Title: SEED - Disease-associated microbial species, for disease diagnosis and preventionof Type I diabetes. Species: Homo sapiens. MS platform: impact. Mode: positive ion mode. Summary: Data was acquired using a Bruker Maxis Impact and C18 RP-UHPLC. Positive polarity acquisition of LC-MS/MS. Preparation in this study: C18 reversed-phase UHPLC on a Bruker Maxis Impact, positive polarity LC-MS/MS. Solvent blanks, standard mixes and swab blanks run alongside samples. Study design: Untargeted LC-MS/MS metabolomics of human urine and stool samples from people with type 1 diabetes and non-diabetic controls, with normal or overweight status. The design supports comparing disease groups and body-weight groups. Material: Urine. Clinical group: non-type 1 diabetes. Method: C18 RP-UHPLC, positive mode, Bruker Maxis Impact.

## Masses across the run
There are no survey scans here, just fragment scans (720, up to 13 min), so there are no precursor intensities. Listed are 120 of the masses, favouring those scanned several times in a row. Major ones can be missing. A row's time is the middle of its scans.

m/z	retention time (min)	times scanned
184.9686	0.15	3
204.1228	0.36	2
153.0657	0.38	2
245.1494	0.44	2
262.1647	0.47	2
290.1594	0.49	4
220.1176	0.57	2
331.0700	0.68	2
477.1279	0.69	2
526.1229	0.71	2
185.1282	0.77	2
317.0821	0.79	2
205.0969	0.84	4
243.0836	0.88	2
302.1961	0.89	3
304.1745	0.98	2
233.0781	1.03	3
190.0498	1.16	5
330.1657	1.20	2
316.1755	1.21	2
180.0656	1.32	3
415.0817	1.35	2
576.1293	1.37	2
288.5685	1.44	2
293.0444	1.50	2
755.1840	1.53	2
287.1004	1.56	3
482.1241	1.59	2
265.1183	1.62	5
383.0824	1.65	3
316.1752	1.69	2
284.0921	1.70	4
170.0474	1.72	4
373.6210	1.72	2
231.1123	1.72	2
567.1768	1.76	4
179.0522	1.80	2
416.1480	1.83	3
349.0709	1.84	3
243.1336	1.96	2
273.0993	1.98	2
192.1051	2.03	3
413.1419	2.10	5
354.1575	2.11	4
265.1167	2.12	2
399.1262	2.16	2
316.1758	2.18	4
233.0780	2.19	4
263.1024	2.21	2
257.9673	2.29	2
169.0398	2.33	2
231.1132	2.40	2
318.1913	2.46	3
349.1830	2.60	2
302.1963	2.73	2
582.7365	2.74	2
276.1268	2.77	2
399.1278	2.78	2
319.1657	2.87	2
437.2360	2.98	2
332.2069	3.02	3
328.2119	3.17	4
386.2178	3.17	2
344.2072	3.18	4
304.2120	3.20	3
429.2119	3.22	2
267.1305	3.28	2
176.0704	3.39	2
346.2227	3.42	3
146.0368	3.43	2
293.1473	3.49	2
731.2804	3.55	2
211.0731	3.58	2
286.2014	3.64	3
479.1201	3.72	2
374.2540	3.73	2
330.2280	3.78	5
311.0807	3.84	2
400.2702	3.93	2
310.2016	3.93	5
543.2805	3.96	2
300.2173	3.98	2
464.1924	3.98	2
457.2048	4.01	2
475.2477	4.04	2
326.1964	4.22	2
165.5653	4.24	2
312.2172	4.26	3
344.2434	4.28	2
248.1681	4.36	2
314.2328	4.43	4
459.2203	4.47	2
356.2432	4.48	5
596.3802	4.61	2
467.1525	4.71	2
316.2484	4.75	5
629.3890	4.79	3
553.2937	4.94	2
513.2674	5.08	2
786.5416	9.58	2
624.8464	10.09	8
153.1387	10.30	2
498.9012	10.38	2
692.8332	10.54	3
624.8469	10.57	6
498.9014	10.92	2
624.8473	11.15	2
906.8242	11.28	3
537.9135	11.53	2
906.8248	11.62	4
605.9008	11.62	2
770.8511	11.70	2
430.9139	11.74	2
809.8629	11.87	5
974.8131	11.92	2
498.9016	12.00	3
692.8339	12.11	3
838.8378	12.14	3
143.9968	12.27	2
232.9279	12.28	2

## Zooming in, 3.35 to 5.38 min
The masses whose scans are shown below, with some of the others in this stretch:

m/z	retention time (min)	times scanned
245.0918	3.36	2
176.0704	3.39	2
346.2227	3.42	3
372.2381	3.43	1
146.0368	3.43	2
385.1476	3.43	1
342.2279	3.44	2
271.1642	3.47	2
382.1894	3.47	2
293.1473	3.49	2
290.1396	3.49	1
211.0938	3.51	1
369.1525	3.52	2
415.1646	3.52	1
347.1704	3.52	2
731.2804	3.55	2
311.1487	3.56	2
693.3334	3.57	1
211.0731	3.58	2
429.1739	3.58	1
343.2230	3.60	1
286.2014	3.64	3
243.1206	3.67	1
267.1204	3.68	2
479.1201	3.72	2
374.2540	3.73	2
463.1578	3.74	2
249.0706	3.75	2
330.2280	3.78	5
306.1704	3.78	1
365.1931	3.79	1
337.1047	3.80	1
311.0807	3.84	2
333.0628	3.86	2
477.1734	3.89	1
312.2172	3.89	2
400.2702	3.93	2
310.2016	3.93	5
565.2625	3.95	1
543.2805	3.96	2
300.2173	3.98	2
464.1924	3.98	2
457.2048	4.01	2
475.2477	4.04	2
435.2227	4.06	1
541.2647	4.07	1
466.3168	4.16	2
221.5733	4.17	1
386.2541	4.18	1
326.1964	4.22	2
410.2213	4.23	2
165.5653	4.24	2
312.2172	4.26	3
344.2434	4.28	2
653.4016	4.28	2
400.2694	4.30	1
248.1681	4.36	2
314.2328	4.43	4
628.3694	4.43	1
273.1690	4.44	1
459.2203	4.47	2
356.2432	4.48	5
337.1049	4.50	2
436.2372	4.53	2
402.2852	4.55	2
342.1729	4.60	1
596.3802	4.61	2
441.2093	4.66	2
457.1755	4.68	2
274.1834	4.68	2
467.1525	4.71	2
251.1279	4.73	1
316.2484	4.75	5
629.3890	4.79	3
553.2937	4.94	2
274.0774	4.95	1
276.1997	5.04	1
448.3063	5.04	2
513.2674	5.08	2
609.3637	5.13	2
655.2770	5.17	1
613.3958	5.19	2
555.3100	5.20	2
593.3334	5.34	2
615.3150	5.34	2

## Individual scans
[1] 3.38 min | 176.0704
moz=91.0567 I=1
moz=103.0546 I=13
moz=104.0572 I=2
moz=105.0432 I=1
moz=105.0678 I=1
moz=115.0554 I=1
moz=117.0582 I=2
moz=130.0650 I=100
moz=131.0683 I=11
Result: Likely Indole-3-acetic acid, O=C(O)Cc1c[nH]c2ccccc12 (C10H9NO2, [M+H]+). Likely class: Indoles and derivatives.
Candidates for C10H9NO2 [M+H]+, with the chance of each:
  Indole-3-acetic acid, O=C(O)Cc1c[nH]c2ccccc12 (0.75)
  not listed (0.25)
Fragment ions:
  130.0650 C9H8N+ indolylmethyl (quinolinium)
  103.0546 C8H7+ (loss of C2H3NO2)

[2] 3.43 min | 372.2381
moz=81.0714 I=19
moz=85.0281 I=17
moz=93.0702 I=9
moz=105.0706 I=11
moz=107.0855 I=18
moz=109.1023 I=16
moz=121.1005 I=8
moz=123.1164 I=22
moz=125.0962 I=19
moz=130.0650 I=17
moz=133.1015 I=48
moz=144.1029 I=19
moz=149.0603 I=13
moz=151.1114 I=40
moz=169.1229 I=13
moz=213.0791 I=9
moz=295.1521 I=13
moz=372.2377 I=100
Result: C19H34NO6+; most likely C19H33NO6 as [M+H]+. No structure assigned.
Fragment ions:
  372.2377 C19H34NO6+ (precursor)
  169.1229 C10H17O2+
  151.1114 C10H15O+
  149.0603 C9H9O2+
  144.1029 C7H14NO2+
  133.1015 C10H13+
  130.0650 C9H8N+
  125.0962 C8H13O+
  123.1164 C9H15+
  121.1005 C9H13+
  109.1023 C8H13+
  107.0855 C8H11+
  105.0706 C8H9+
  93.0702 C7H9+
  85.0281 C4H5O2+

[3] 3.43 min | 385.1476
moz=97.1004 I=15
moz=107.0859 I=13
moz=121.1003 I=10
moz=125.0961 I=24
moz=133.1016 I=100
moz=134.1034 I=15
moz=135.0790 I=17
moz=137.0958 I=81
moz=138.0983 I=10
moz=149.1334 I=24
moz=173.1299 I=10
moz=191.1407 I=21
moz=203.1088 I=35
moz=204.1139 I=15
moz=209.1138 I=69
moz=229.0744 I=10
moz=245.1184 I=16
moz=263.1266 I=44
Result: Best ion formula, uncertain: C16H26NaO9+.
Fragment ions:
  263.1266 C13H20NaO4+
  245.1184 C15H17O3+
  191.1407 C11H20NaO+
  149.1334 C11H17+
  137.0958 C9H13O+
  135.0790 C7H12NaO+
  133.1016 C10H13+
  125.0961 C8H13O+
  107.0859 C8H11+
  97.1004 C7H13+

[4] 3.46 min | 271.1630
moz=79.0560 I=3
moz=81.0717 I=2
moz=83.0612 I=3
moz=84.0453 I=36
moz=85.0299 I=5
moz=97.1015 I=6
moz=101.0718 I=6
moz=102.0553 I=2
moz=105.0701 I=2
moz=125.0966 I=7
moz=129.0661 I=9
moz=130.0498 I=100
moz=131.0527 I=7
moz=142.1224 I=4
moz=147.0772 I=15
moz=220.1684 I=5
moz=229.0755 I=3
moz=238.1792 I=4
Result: Fragments with one fitting formula: 147.0772 C5H11N2O3+, 97.1015 C7H13+.

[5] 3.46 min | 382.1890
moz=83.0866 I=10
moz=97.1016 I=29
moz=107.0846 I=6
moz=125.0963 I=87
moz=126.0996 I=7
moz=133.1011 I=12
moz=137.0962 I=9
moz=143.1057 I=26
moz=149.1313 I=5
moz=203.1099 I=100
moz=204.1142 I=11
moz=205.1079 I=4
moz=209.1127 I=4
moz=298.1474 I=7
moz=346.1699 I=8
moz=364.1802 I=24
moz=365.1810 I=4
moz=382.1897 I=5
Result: Best ion formula, uncertain: C16H32NO7S+.
Fragment ions:
  382.1897 C16H32NO7S+ (precursor)
  364.1802 C16H30NO6S+ (loss of H2O)
  346.1699 C16H28NO5S+ (loss of 2 H2O)
  298.1474 C15H24NO3S+
  205.1079 C9H17O5+
  203.1099 C10H19O2S+
  137.0962 C9H13O+
  133.1011 C10H13+
  125.0963 C8H13O+
  97.1016 C7H13+
  83.0866 C6H11+

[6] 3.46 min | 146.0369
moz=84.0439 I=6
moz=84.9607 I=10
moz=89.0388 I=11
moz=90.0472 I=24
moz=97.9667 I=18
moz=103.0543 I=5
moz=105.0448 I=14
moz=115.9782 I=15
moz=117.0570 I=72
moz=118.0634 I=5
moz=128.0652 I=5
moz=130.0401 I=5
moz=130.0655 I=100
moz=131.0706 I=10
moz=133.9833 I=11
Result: Fragments with one fitting formula: 130.0401 C7H4N3+, 89.0388 C7H5+, 84.0439 C4H6NO+.

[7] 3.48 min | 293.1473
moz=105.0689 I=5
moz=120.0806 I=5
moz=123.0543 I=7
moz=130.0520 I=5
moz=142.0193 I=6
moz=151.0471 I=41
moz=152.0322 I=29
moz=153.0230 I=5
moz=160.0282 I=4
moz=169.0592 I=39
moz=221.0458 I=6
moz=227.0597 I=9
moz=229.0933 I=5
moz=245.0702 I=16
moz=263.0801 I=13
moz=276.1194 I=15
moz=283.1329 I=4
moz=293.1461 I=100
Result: C13H22N2NaO4+; most likely C13H22N2O4 as [M+Na]+. No structure assigned. Likely class: Carboxylic acids and derivatives. This scan alone may not settle the call.
Fragment ions:
  293.1461 C13H22N2NaO4+ (precursor)
  169.0592 C5H10N2NaO3+
  152.0322 C5H7NNaO3+
  151.0471 C5H8N2NaO2+
  130.0520 C8H6N2+•
  120.0806 C8H10N+

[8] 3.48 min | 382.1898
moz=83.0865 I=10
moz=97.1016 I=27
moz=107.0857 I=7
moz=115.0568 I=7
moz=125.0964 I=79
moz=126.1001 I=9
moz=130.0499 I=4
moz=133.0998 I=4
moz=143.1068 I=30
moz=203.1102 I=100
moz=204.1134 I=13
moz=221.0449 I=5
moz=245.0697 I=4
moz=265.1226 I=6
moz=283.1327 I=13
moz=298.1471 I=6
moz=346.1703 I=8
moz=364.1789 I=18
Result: Best ion formula, uncertain: C16H32NO7S+.
Fragment ions:
  364.1789 C16H30NO6S+ (loss of H2O)
  298.1471 C15H24NO3S+
  245.0697 C7H17O7S+
  203.1102 C10H19O2S+
  143.1068 C8H15O2+
  130.0499 C5H8NO3+
  125.0964 C8H13O+
  115.0568 C6H11S+
  107.0857 C8H11+
  97.1016 C7H13+
  83.0865 C6H11+

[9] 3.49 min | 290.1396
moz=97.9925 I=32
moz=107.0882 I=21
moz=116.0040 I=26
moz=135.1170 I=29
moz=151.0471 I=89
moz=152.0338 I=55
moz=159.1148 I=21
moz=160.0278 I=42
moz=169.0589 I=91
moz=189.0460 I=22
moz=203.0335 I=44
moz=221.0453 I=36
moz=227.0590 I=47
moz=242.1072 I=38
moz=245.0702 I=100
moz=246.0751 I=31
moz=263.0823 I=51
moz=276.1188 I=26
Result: Fragments with one fitting formula: 135.1170 C10H15+.

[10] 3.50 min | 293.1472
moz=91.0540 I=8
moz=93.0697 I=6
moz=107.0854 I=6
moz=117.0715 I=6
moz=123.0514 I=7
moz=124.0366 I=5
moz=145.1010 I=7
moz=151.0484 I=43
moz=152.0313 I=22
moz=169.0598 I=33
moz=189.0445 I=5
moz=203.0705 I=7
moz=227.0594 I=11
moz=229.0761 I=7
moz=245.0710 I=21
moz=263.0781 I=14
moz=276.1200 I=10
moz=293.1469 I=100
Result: Best ion formula, uncertain: C13H22N2NaO4+. Likely class: Carboxylic acids and derivatives.
Fragment ions:
  293.1469 C13H22N2NaO4+ (precursor)
  276.1200 C13H19NNaO4+ (loss of NH3)
  152.0313 C5H7NNaO3+
  151.0484 C5H8N2NaO2+
  145.1010 C11H13+
  124.0366 C4H7NNaO2+
  107.0854 C8H11+
  93.0697 C7H9+
  91.0540 C7H7+

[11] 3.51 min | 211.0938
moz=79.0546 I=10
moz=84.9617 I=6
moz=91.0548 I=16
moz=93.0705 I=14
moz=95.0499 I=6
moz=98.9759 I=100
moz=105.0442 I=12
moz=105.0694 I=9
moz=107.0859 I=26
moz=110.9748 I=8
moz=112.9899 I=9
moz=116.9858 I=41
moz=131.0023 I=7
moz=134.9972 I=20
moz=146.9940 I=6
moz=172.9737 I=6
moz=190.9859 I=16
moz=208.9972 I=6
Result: The ion is C9H16NaO4+. This ion alone may not settle the call. Some main peaks are unassigned, so the spectrum may be mixed.

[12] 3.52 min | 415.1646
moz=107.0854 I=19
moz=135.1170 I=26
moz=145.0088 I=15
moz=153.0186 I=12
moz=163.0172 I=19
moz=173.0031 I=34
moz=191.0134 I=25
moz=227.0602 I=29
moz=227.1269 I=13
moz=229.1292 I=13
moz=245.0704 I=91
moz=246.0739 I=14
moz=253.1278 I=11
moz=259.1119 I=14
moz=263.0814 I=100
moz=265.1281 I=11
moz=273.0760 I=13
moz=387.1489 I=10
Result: Fragments with one fitting formula: 135.1170 C10H15+, 107.0854 C8H11+.

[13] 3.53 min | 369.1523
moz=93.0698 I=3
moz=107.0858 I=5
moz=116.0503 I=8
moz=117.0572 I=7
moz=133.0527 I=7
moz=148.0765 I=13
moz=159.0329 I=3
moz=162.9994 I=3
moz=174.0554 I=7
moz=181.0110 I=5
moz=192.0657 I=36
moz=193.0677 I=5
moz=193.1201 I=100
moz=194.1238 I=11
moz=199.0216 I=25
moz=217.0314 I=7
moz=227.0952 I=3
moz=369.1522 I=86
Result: Best ion formula, uncertain: C16H26NaO8+. This scan alone may not settle the call.
Fragment ions:
  369.1522 C16H26NaO8+ (precursor)
  217.0314 C6H10NaO7+
  199.0216 C6H8NaO6+
  193.1201 C10H18NaO2+
  181.0110 C6H6NaO5+
  107.0858 C8H11+

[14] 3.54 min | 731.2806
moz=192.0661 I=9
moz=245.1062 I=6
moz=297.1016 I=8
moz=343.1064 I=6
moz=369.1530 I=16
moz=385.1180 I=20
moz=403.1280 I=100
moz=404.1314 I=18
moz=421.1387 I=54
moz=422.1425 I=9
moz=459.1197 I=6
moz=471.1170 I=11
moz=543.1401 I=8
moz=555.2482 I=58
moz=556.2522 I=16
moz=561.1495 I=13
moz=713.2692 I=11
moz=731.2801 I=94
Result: Tentative formulas, best first: C39H43N2O12+ 0.62. The first would be C39H42N2O12 as [M+H]+. Under C39H43N2O12+: fragments: 713.2692 C39H41N2O11+, 561.1495 C29H25N2O10+, 555.2482 C33H35N2O6+, 543.1401 C29H23N2O9+, 459.1197 C25H19N2O7+, 421.1387 C23H21N2O6+, 403.1280 C23H19N2O5+, 385.1180 C23H17N2O4+, 297.1016 C20H13N2O+, 192.0661 C10H10NO3+. Mass differences fit H2O to 713.2692, C6H8O6 to 555.2482.

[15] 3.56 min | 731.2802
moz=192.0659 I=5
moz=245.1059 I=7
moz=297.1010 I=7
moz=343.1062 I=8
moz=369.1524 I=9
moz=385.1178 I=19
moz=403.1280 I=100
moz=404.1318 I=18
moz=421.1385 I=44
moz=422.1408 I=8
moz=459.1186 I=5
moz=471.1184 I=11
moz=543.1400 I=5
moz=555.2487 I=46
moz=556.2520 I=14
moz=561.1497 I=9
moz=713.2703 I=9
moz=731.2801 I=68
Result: Tentative formulas, best first: C39H43N2O12+ 0.36. Mass differences fit C6H8O6 to 555.2487.

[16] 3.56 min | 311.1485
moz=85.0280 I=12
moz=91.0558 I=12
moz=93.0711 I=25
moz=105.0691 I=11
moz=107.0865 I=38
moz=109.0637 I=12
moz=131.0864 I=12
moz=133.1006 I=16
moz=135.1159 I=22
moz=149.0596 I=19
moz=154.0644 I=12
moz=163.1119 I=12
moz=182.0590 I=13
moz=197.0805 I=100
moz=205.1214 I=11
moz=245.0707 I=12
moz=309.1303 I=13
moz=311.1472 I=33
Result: The ion is C16H23O6+. This scan alone may not settle the call.
Candidates for C16H22O6 [M+H]+, with the chance of each:
  CC1=C(C(=O)O)OC2OC3(C)CCC4C(C)CCC1C24OO3 (0.16)
  CC1CCC2C(C3CO3)C(=O)OC3OC4(C)CCC1C32OO4 (0.08)
  not listed (0.76)
Fragment ions:
  311.1472 C16H23O6+ (precursor)
  197.0805 C10H13O4+
  163.1119 C11H15O+
  149.0596 C9H9O2+
  133.1006 C10H13+
  131.0864 C10H11+
  107.0865 C8H11+
  105.0691 C8H9+
  85.0280 C4H5O2+

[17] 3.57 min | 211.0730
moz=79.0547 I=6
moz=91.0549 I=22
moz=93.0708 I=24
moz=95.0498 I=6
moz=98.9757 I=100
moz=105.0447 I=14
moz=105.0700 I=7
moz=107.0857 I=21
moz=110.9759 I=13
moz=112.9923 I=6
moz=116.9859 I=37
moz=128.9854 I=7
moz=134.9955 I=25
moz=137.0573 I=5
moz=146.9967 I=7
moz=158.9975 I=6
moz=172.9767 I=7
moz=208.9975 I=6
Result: Fragments with one fitting formula: 107.0857 C8H11+, 105.0700 C8H9+, 105.0447 C6H5N2+, 95.0498 C6H7O+, 91.0549 C7H7+, 79.0547 C6H7+. Commonly read as 91.0549 (benzyl or tropylium), though other structures fit.

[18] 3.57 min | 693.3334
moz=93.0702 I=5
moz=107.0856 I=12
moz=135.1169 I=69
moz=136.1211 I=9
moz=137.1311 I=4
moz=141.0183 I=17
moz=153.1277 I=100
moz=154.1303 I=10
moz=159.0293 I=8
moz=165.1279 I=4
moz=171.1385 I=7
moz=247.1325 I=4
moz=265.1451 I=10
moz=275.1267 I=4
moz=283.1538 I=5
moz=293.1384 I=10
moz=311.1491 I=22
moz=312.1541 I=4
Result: Best ion formula, uncertain: C32H53O16+.
Fragment ions:
  311.1491 C16H23O6+
  293.1384 C16H21O5+
  283.1538 C15H23O5+
  247.1325 C15H19O3+
  171.1385 C10H19O2+
  165.1279 C11H17O+
  159.0293 C6H7O5+
  153.1277 C10H17O+
  141.0183 C6H5O4+
  135.1169 C10H15+
  107.0856 C8H11+
  93.0702 C7H9+

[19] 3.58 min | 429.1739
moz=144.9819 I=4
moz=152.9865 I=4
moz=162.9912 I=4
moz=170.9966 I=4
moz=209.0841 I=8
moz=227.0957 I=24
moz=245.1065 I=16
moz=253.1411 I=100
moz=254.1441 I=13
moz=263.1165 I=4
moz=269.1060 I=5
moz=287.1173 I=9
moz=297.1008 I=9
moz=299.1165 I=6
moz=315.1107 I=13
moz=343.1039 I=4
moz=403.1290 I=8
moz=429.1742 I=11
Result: C18H30NaO10+; most likely C18H30O10 as [M+Na]+. No structure assigned. This scan alone may not settle the call.
Fragment ions:
  429.1742 C18H30NaO10+ (precursor)
  253.1411 C12H22NaO4+

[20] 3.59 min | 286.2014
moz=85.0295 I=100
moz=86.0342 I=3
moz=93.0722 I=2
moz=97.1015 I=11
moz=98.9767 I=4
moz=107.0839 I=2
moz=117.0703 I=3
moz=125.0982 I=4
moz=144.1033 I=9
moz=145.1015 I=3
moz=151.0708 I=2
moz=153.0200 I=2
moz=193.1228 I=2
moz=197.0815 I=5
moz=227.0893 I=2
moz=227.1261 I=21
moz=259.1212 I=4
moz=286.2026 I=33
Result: The ion is C15H28NO4+. This scan alone may not settle the call.
Fragment ions:
  286.2026 C15H28NO4+ (precursor)
  97.1015 C7H13+
  85.0295 C4H5O2+

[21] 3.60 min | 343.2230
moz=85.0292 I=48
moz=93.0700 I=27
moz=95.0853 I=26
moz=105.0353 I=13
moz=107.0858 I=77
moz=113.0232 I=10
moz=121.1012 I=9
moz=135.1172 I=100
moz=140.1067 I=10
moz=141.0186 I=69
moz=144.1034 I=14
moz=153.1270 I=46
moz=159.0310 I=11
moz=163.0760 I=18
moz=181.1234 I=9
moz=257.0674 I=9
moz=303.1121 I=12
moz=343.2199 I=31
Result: C17H31N2O5+; most likely C17H30N2O5 as [M+H]+. No structure assigned. This scan alone may not settle the call.
Fragment ions:
  343.2199 C17H31N2O5+ (precursor)
  181.1234 C11H17O2+
  163.0760 C10H11O2+
  159.0310 C9H5NO2+•
  153.1270 C10H17O+
  141.0186 C6H5O4+
  140.1067 C8H14NO+
  135.1172 C10H15+
  121.1012 C9H13+
  113.0232 C5H5O3+
  107.0858 C8H11+
  95.0853 C7H11+
  93.0700 C7H9+
  85.0292 C4H5O2+

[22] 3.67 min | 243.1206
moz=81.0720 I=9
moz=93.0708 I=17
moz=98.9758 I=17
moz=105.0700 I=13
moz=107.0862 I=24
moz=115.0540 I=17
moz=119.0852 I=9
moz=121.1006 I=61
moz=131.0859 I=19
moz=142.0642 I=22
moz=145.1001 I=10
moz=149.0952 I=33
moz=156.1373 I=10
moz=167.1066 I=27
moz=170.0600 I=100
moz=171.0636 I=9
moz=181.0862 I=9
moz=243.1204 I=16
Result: Fragments with one fitting formula: 131.0859 C10H11+, 119.0852 C9H11+, 115.0540 C9H7+, 107.0862 C8H11+, 105.0700 C8H9+.

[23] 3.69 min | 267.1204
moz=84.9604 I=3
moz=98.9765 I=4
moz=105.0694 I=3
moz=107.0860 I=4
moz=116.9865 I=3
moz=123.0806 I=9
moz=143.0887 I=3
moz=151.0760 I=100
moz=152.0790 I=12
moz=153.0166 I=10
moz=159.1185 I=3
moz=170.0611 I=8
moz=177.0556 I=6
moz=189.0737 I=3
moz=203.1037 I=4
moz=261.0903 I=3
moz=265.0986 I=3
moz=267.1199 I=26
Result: C12H20NaO5+; most likely C12H20O5 as [M+Na]+. No structure assigned. This ion alone may not settle the call.
Fragment ions:
  267.1199 C12H20NaO5+ (precursor)
  153.0166 C5H6NaO4+
  151.0760 C9H11O2+
  123.0806 C8H11O+
  107.0860 C8H11+

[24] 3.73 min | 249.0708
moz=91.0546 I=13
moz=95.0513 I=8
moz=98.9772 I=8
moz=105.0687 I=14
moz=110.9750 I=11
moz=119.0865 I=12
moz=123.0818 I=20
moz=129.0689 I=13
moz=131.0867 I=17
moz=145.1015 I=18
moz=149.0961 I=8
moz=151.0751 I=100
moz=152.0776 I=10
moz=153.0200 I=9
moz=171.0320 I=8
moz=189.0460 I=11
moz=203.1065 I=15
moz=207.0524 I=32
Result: Fragments with one fitting formula: 149.0961 C10H13O+, 145.1015 C11H13+, 91.0546 C7H7+.

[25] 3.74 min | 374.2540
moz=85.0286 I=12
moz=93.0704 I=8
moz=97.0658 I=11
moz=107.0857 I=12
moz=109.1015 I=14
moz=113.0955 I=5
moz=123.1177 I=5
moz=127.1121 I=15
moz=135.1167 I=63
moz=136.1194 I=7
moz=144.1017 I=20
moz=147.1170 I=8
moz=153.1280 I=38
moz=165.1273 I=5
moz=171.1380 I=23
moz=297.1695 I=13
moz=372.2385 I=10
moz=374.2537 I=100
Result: C19H36NO6+; most likely C19H35NO6 as [M+H]+. No structure assigned.
Candidates for C19H35NO6 [M+H]+, with the chance of each:
  CCCCCC(O)C1CCC(CC(=O)OC(CC(=O)[O-])C[N+](C)(C)C)O1 (in silico) (0.12)
  not listed (0.88)
Fragment ions:
  374.2537 C19H36NO6+ (precursor)
  297.1695 C16H25O5+
  171.1380 C10H19O2+
  165.1273 C11H17O+
  153.1280 C10H17O+
  147.1170 C11H15+
  144.1017 C7H14NO2+
  135.1167 C10H15+
  127.1121 C8H15O+
  123.1177 C9H15+
  113.0955 C7H13O+
  109.1015 C8H13+
  107.0857 C8H11+
  97.0658 C6H9O+
  93.0704 C7H9+
  85.0286 C4H5O2+

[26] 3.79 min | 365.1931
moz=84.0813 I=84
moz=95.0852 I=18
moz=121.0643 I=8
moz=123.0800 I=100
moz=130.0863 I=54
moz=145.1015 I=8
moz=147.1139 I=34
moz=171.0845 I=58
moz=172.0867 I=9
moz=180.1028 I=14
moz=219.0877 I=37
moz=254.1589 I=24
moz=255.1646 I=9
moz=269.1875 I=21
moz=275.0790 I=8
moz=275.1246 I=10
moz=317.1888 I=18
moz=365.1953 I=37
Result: C16H33N2O3S2+; most likely C16H32N2O3S2 as [M+H]+. No structure assigned.
Candidates for C16H32N2O3S2 [M+H]+, with the chance of each:
  CSCCC(CCCCC(=O)NCCCCC(N)C(=O)O)SC (in silico) (0.18)
  not listed (0.82)
Fragment ions:
  365.1953 C16H33N2O3S2+ (precursor)
  317.1888 C15H29N2O3S+ (loss of CH4S)
  275.1246 C12H23N2OS2+ (loss of C4H10O2)
  269.1875 C14H25N2O3+
  219.0877 C10H19OS2+
  180.1028 C10H14NO2+
  171.0845 C9H15OS+
  147.1139 C6H15N2O2+
  145.1015 C11H13+
  130.0863 C6H12NO2+
  123.0800 C8H11O+
  121.0643 C8H9O+
  95.0852 C7H11+
  84.0813 C5H10N+

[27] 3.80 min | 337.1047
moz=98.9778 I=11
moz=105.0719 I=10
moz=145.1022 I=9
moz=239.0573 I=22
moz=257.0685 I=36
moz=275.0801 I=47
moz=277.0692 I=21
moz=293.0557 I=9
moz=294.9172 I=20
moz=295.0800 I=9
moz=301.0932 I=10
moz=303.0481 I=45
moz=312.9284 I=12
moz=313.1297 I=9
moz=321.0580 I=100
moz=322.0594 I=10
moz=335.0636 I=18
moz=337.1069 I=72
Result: Best ion formula, uncertain: C18H18NaO5+. This scan alone may not settle the call. Some main peaks are unassigned, so the spectrum may be mixed.

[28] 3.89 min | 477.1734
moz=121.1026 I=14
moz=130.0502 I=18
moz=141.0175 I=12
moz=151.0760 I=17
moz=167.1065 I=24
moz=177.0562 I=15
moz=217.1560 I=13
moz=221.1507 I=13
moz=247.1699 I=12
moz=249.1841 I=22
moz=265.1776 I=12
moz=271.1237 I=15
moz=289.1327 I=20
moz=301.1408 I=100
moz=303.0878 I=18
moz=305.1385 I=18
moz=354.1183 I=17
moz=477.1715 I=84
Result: Best ion formula, uncertain: C22H30NaO10+.
Fragment ions:
  477.1715 C22H30NaO10+ (precursor)
  305.1385 C17H21O5+
  303.0878 C16H15O6+
  301.1408 C16H22NaO4+
  265.1776 C14H26NaO3+
  247.1699 C16H23O2+
  221.1507 C12H22NaO2+
  217.1560 C13H22NaO+
  167.1065 C10H15O2+
  151.0760 C9H11O2+
  141.0175 C6H5O4+

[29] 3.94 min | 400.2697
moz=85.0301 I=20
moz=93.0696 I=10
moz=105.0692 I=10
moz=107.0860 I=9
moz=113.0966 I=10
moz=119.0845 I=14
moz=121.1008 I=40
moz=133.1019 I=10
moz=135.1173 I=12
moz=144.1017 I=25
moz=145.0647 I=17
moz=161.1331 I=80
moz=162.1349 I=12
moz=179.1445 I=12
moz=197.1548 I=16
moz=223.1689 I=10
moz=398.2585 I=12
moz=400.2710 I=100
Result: The ion is C21H38NO6+.
Fragment ions:
  400.2710 C21H38NO6+ (precursor)
  223.1689 C14H23O2+
  197.1548 C12H21O2+
  161.1331 C12H17+
  145.0647 C10H9O+
  144.1017 C7H14NO2+
  135.1173 C10H15+
  133.1019 C10H13+
  121.1008 C9H13+
  113.0966 C7H13O+
  107.0860 C8H11+
  105.0692 C8H9+
  93.0696 C7H9+

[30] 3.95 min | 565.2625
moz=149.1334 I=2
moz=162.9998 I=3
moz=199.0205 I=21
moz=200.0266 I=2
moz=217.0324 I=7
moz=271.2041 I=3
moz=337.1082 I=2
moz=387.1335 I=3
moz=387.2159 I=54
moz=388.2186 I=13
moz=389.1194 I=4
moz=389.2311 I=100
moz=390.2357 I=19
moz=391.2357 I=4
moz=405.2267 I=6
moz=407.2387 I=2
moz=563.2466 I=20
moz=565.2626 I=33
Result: C27H42NaO11+; most likely C27H42O11 as [M+Na]+. No structure assigned.
Candidates for C27H42O11 [M+Na]+, with the chance of each:
  Cortolone-3-glucuronide, CC12CC(OC3OC(C(=O)O)C(O)C(O)C3O)CCC1CCC1C2C(=O)CC2(C)C1CCC2(O)C(O)CO (0.46)
  CC12CCC(O)CC1CCC1C2C(O)CC2(C)C1CCC2(O)C(=O)COC1OC(C(=O)O)C(O)C(O)C1O (0.06)
  CC12CCC(OC3OC(C(=O)O)C(O)C(O)C3O)CC1CCC1C2C(O)CC2(C)C1CCC2(O)C(=O)CO (0.04)
  not listed (0.44)
Fragment ions:
  565.2626 C27H42NaO11+ (precursor)
  389.2311 C21H34NaO5+
  217.0324 C6H10NaO7+

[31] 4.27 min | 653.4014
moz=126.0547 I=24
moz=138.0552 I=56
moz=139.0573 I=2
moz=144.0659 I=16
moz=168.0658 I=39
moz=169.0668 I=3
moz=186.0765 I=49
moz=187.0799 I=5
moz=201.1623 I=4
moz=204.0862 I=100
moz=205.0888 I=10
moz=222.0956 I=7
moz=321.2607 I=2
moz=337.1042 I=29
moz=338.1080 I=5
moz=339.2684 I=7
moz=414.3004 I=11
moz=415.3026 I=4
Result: C34H57N2O10+; most likely C34H56N2O10 as [M+H]+. No structure assigned. Likely class: Steroids and steroid derivatives.
Fragment ions:
  414.3004 C26H40NO3+
  339.2684 C24H35O+
  337.1042 C15H17N2O7+
  204.0862 C8H14NO5+
  186.0765 C8H12NO4+
  168.0658 C8H10NO3+
  144.0659 C6H10NO3+
  138.0552 C7H8NO2+
  126.0547 C6H8NO2+

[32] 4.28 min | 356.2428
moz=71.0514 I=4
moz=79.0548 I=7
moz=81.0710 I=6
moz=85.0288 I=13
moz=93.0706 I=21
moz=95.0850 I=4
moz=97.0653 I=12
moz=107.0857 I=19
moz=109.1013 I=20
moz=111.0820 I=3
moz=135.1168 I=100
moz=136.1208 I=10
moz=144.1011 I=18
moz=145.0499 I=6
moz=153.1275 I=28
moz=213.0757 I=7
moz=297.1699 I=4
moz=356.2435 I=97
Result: The ion is C19H34NO5+.
Fragment ions:
  356.2435 C19H34NO5+ (precursor)
  297.1699 C16H25O5+ (loss of C3H9N)
  213.0757 C10H13O5+
  153.1275 C10H17O+
  145.0499 C6H9O4+
  135.1168 C10H15+
  109.1013 C8H13+
  107.0857 C8H11+
  97.0653 C6H9O+
  93.0706 C7H9+
  85.0288 C4H5O2+
  81.0710 C6H9+
  79.0548 C6H7+

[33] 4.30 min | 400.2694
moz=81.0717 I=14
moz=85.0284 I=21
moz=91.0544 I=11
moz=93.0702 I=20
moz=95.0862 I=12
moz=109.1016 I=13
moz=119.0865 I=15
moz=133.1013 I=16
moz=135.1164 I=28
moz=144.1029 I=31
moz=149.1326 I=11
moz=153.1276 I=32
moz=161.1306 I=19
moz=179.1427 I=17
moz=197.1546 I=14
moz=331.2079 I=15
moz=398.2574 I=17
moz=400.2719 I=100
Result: CAR 14:2;O2, C21H37NO6, [M+H]+; acylcarnitine by its class-specific fragments.
Fragment ions:
  400.2719 C21H38NO6+ (precursor)
  197.1546 C12H21O2+
  179.1427 C12H19O+
  153.1276 C10H17O+
  149.1326 C11H17+
  144.1029 C7H14NO2+
  135.1164 C10H15+
  133.1013 C10H13+
  119.0865 C9H11+
  109.1016 C8H13+
  95.0862 C7H11+
  93.0702 C7H9+
  91.0544 C7H7+
  85.0284 C4H5O2+

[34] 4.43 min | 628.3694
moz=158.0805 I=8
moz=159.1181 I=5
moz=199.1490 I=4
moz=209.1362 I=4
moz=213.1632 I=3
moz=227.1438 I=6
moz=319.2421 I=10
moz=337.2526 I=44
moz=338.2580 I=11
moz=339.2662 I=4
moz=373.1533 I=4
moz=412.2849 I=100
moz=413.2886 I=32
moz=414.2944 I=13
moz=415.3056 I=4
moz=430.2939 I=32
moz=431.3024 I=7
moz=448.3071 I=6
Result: The ion is C32H54NO11+.

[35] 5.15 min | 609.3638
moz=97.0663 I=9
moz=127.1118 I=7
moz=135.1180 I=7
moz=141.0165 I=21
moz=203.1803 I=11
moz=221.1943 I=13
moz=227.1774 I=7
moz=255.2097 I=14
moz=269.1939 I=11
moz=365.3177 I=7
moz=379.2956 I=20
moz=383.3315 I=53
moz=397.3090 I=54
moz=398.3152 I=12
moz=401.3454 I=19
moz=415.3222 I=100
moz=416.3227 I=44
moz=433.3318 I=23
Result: The ion is C33H53O10+. Likely class: Steroids and steroid derivatives.
Fragment ions:
  433.3318 C27H45O4+
  415.3222 C27H43O3+
  397.3090 C27H41O2+
  383.3315 C27H43O+
  203.1803 C15H23+
  127.1118 C8H15O+

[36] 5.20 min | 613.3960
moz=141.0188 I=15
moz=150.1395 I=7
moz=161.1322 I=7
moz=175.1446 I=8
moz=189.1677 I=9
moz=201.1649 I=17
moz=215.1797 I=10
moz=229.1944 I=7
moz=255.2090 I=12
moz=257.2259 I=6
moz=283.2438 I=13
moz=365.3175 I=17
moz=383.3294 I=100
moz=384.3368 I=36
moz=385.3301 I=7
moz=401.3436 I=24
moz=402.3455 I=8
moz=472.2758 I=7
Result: The ion is C33H57O10+. This scan alone may not settle the call.

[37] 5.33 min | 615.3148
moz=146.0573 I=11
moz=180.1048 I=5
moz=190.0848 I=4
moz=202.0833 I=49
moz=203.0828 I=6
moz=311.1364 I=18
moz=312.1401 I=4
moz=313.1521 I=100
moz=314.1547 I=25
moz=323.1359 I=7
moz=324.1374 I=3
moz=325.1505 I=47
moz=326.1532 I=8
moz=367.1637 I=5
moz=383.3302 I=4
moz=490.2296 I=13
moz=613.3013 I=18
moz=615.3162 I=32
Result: Likely Urobilinogen, CCC1=C(C)C(Cc2[nH]c(Cc3[nH]c(CC4NC(=O)C(C)=C4CC)c(C)c3CCC(=O)O)c(CCC(=O)O)c2C)NC1=O (C33H44N4O6, [M+Na]+). Likely class: Tetrapyrroles and derivatives.
Candidates for C33H44N4O6 [M+Na]+, with the chance of each:
  Urobilinogen, CCC1=C(C)C(Cc2[nH]c(Cc3[nH]c(CC4NC(=O)C(C)=C4CC)c(C)c3CCC(=O)O)c(CCC(=O)O)c2C)NC1=O (0.71)
  CCC1=C(C)C(Cc2[nH]c(Cc3[nH]c(CC4NC(=O)C(CC)=C4C)c(C)c3CCC(=O)O)c(CCC(=O)O)c2C)NC1=O (0.08)
  not listed (0.21)
Fragment ions:
  615.3162 C33H44N4NaO6+ (precursor)
  367.1637 C19H24N2NaO4+
  325.1505 C14H21N4O5+
  190.0848 C9H13NNaO2+
  146.0573 C7H9NNaO+

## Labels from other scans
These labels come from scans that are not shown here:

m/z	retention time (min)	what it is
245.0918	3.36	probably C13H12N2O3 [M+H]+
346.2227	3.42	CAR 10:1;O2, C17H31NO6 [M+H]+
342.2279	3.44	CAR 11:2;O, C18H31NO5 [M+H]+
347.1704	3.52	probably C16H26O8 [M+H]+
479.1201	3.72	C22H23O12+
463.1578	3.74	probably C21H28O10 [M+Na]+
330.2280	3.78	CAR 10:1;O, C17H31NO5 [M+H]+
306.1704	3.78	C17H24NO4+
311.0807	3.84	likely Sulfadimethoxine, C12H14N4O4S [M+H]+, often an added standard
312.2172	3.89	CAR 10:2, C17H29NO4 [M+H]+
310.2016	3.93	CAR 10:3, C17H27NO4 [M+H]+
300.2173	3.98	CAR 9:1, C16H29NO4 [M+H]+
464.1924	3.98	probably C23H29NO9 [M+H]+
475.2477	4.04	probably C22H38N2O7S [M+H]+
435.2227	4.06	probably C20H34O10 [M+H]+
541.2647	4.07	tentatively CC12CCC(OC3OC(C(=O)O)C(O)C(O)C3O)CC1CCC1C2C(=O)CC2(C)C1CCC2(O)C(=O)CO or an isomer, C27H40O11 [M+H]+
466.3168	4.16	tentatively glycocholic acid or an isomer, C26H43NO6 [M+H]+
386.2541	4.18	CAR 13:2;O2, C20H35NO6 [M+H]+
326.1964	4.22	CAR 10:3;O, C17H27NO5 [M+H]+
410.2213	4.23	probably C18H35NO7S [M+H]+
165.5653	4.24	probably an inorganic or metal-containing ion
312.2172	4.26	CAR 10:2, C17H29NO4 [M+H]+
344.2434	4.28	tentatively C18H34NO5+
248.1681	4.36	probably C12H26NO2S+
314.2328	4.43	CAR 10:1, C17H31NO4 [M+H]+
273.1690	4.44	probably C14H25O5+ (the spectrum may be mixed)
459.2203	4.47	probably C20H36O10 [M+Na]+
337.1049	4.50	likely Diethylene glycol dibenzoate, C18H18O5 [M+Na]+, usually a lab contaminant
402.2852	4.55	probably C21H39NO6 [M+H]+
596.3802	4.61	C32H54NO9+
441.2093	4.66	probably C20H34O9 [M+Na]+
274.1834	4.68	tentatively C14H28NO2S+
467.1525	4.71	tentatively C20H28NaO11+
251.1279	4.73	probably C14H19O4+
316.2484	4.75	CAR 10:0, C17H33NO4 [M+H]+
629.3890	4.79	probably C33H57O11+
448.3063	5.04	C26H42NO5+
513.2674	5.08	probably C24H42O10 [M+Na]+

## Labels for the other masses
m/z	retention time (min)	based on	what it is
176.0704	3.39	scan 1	likely Indole-3-acetic acid, C10H9NO2 [M+H]+
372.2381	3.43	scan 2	probably C19H33NO6 [M+H]+
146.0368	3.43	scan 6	unlabelled
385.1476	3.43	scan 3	tentatively C16H26NaO9+
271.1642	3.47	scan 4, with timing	probably [M+H]+ of the molecule that gives 293.1473 (C13H22N2O4)
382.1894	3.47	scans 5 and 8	tentatively C16H32NO7S+
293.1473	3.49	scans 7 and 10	probably C13H22N2O4 [M+Na]+
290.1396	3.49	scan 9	unlabelled
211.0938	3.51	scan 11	probably C9H16NaO4+ (the spectrum may be mixed)
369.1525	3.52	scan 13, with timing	probably [M+Na]+ of the molecule that gives 347.1704 (C16H26O8)
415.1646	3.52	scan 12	unlabelled
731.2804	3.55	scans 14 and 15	unlabelled
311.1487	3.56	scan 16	probably C16H23O6+
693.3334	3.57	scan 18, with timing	probably [2M+H]+ of the molecule that gives 347.1704 (C16H26O8)
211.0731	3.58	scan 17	unlabelled
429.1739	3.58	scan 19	probably C18H30O10 [M+Na]+
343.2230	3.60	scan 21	probably C17H30N2O5 [M+H]+
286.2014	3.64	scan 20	probably C15H28NO4+
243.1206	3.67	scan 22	unlabelled
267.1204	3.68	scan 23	probably C12H20O5 [M+Na]+
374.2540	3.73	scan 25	probably C19H35NO6 [M+H]+
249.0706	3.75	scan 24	unlabelled
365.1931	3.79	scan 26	probably C16H32N2O3S2 [M+H]+
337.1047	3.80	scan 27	tentatively C18H18NaO5+ (the spectrum may be mixed)
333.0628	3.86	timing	probably [M+Na]+ of the molecule that gives 311.0807 (likely Sulfadimethoxine), often an added standard
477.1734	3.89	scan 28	tentatively C22H30NaO10+
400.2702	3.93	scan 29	C21H38NO6+
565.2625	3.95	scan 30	probably C27H42O11 [M+Na]+
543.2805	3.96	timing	probably [M+H]+ of the molecule that gives 565.2625 (C27H42O11)
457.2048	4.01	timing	probably [M+Na]+ of the molecule that gives 435.2227 (C20H34O10)
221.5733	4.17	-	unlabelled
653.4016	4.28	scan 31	probably C34H56N2O10 [M+H]+
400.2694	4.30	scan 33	CAR 14:2;O2, C21H37NO6 [M+H]+
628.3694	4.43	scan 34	probably C32H54NO11+
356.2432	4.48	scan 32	C19H34NO5+
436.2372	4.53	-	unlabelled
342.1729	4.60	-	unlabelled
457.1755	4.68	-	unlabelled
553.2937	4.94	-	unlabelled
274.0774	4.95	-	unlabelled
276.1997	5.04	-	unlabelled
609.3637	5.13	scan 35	C33H53O10+
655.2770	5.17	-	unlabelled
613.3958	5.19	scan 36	probably C33H57O10+
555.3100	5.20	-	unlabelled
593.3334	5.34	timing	probably [M+H]+ of the molecule that gives 615.3150 (likely Urobilinogen)
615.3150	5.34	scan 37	likely Urobilinogen, C33H44N4O6 [M+Na]+

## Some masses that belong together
- At 3.49 min, 2 masses probably come from one molecule, C13H22N2O4: 293.1473 [M+Na]+ and 271.1642 [M+H]+.
- At 3.52 min, 3 masses probably come from one molecule, C16H26O8: 347.1704 [M+H]+, 369.1525 [M+Na]+ and 693.3334 [2M+H]+.
- At 3.84 min, 2 masses probably come from one molecule, likely Sulfadimethoxine (C12H14N4O4S), often an added standard: 311.0807 [M+H]+ and 333.0628 [M+Na]+.
- At 3.95 min, 2 masses probably come from one molecule, C27H42O11: 565.2625 [M+Na]+ and 543.2805 [M+H]+.
- At 4.06 min, 2 masses probably come from one molecule, C20H34O10: 435.2227 [M+H]+ and 457.2048 [M+Na]+.
- At 5.34 min, 2 masses probably come from one molecule, likely Urobilinogen (C33H44N4O6): 615.3150 [M+Na]+ and 593.3334 [M+H]+.